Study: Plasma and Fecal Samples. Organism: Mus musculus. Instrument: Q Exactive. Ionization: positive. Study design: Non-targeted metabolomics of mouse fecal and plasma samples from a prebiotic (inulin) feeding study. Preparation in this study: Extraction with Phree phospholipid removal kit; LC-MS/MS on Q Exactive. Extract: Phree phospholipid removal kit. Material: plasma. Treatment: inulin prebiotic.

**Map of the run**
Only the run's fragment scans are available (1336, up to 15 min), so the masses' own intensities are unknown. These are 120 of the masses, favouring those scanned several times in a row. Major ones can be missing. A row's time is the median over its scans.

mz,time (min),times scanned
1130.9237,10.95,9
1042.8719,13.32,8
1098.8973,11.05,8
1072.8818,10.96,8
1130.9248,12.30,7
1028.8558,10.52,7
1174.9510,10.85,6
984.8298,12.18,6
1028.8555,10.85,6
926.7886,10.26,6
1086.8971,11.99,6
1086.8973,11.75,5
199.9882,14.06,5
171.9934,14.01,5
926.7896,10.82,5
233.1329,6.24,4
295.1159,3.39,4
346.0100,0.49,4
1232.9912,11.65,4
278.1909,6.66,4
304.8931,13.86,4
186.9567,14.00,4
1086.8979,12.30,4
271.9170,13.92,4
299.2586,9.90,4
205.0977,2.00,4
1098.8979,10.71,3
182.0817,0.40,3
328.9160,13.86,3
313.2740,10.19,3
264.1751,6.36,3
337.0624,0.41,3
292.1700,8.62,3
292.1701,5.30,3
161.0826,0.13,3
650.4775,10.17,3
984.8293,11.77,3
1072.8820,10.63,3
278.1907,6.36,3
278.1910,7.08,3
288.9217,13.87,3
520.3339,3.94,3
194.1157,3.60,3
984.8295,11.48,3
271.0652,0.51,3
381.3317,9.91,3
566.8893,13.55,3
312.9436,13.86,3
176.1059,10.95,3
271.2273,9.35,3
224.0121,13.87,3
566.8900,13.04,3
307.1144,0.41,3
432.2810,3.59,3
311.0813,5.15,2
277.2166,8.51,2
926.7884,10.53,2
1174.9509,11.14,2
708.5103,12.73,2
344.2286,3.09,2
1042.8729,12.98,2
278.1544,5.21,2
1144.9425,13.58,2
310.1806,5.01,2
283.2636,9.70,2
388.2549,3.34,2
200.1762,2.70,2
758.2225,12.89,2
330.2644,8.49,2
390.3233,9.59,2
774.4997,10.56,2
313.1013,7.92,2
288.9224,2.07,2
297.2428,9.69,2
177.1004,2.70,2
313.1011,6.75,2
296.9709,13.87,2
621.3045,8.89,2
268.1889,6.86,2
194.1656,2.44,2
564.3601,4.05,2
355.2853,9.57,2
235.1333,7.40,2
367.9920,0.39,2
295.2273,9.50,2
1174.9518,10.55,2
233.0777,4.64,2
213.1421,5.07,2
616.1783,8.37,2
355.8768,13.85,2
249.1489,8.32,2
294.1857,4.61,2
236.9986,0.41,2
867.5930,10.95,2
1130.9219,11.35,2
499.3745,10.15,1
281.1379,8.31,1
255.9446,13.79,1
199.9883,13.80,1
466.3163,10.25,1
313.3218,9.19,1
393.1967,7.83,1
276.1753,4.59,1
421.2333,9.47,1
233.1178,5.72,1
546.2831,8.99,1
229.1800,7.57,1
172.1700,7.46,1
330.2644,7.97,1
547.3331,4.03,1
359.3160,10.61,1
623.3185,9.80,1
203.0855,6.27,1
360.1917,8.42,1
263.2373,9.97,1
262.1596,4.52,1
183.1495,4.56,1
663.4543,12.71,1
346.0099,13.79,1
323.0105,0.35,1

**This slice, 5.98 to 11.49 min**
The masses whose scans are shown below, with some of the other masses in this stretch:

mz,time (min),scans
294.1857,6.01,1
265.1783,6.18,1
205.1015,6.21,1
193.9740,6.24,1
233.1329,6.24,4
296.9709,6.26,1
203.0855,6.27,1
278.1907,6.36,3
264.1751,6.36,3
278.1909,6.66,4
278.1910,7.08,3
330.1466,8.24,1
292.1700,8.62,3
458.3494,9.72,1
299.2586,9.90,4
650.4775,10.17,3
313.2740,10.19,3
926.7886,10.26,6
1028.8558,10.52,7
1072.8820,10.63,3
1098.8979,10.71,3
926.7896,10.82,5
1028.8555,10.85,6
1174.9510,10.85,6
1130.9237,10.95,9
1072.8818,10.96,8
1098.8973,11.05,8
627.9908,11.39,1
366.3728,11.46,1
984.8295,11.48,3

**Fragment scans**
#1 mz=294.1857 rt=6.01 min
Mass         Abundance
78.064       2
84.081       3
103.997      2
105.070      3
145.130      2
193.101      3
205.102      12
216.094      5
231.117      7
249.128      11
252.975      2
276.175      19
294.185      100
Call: [M+H]+ of C20H23NO; best candidate, uncertain: E-10-Hydroxyamitriptyline, CN(C)CCC=C1c2ccccc2CC(O)c2ccccc21. (p = 0.55). Likely class: Dibenzocycloheptenes.
Peak formulas, by exact mass: m/z 84.081 C5H10N+; m/z 105.070 C8H9+; m/z 193.101 C15H13+; m/z 205.102 C16H13+ (loss of C4H11NO); m/z 216.094 C17H12+•; m/z 231.117 C18H15+; m/z 249.128 C18H17O+ (loss of C2H7N); m/z 276.175 C20H22N+ (loss of H2O); m/z 294.185 C20H24NO+ (precursor)
Chance of each structure for C20H23NO [M+H]+: 55% E-10-Hydroxyamitriptyline, CN(C)CCC=C1c2ccccc2CC(O)c2ccccc21; 10% CN(C)CCCC1(O)C=c2ccccc2=Cc2ccccc21; 35% none of these

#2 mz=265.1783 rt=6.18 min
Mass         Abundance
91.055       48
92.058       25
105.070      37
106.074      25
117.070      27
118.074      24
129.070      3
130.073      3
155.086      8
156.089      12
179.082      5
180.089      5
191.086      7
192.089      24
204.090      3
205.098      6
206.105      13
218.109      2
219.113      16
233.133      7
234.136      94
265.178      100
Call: Ion formula C19H22N+; adduct and structure open. The selected precursor is its M+1 isotope peak.

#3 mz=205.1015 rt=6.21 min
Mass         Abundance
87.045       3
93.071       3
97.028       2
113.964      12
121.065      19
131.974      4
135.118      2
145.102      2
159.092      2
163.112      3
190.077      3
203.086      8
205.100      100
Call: Ion formula C16H13+; adduct and structure open. May be an in-source fragment.

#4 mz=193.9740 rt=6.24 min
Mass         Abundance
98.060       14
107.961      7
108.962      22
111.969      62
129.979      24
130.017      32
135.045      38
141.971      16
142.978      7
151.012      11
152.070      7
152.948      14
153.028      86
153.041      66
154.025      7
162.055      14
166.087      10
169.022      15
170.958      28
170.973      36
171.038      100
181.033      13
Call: No confident match or formula.

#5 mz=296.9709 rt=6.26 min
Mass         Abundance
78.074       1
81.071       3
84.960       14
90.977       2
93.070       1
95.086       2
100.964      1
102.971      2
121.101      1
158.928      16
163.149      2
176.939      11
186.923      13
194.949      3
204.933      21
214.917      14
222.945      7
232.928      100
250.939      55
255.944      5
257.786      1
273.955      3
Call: Likely inorganic or metal-containing ion. (p = 0.80)

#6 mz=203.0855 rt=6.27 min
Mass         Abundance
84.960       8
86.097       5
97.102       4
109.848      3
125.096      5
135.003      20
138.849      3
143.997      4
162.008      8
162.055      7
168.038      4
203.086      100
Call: Small ions: 125.096 C8H13O+, 97.102 C7H13+.

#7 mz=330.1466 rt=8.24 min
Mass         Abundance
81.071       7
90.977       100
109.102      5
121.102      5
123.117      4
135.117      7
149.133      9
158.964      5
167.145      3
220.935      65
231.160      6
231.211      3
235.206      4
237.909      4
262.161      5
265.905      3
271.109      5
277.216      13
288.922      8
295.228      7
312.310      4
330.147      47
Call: Small ions: 149.133 C11H17+, 135.117 C10H15+, 81.071 C6H9+.

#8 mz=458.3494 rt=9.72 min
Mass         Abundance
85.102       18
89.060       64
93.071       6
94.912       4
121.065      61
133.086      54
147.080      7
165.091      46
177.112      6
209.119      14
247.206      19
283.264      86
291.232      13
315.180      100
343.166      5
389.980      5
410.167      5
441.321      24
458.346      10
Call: Likely formula C25H44O6 ([M+NH4]+, ion C25H48NO6+). (p = 0.97).
Peak formulas, by exact mass: m/z 85.102 C6H13+; m/z 93.071 C7H9+; m/z 121.065 C8H9O+; m/z 147.080 C10H11O+; m/z 165.091 C10H13O2+; m/z 247.206 C17H27O+; m/z 283.264 C18H35O2+; m/z 315.180 C16H27O6+; m/z 441.321 C25H45O6+ (loss of NH3); m/z 458.346 C25H48NO6+ (precursor)
Chance of each structure for C25H44O6 [M+NH4]+: 28% CCCCCCC(C)(C)c1ccc(OCCOCCOCCOCCOCCO)cc1; 14% CCCCCCCCCc1ccc(OCCOCCOCCOCCOCCO)cc1; 58% none of these

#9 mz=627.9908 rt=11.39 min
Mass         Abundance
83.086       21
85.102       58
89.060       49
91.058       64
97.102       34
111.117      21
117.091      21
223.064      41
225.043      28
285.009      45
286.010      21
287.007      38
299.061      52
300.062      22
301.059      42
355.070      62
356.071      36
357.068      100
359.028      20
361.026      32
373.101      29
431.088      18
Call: Small ions: 117.091 C6H13O2+, 111.117 C8H15+, 97.102 C7H13+, 89.060 C4H9O2+, 85.102 C6H13+, 83.086 C6H11+. Possible markers: 89.060 (polyethylene glycol unit).

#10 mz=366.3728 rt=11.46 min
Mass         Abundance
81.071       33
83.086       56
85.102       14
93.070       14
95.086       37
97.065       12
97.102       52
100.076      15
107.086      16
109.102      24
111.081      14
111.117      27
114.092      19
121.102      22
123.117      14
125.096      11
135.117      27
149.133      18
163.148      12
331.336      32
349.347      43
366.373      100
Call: Likely formula C24H47NO ([M+H]+, ion C24H48NO+). (p = 0.93).
Peak formulas, by exact mass: m/z 81.071 C6H9+; m/z 83.086 C6H11+; m/z 85.102 C6H13+; m/z 93.070 C7H9+; m/z 95.086 C7H11+; m/z 97.065 C6H9O+; m/z 97.102 C7H13+; m/z 100.076 C5H10NO+; m/z 107.086 C8H11+; m/z 109.102 C8H13+; m/z 111.081 C7H11O+; m/z 111.117 C8H15+; m/z 114.092 C6H12NO+; m/z 121.102 C9H13+; m/z 123.117 C9H15+; m/z 125.096 C8H13O+; m/z 135.117 C10H15+; m/z 149.133 C11H17+; m/z 163.148 C12H19+; m/z 331.336 C24H43+ (loss of H2O + NH3); m/z 349.347 C24H45O+ (loss of NH3); m/z 366.373 C24H48NO+ (precursor)

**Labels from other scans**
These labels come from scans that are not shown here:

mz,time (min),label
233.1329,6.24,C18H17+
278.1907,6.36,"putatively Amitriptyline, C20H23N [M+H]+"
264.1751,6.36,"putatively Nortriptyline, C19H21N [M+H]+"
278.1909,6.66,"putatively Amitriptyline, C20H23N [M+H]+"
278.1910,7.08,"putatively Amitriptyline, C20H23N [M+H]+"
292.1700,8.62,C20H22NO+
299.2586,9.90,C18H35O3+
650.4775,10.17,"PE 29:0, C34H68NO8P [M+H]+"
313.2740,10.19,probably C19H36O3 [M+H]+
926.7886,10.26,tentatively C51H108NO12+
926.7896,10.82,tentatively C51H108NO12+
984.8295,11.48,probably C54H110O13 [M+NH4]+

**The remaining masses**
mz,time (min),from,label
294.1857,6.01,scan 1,"tentatively E-10-Hydroxyamitriptyline, C20H23NO [M+H]+"
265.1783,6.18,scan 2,perhaps an isotope peak of C19H22N+
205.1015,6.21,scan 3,probably C16H13+
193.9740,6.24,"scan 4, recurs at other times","not assigned (perhaps background, or a peak's tail)"
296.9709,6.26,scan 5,probably an inorganic or metal-containing ion
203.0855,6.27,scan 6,not assigned
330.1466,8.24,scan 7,not assigned
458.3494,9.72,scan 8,probably C25H44O6 [M+NH4]+
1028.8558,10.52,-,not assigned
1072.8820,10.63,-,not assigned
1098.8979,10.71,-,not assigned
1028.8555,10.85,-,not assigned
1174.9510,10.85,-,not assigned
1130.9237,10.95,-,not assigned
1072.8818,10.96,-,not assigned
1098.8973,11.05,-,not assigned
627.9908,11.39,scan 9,not assigned
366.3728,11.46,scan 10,probably C24H47NO [M+H]+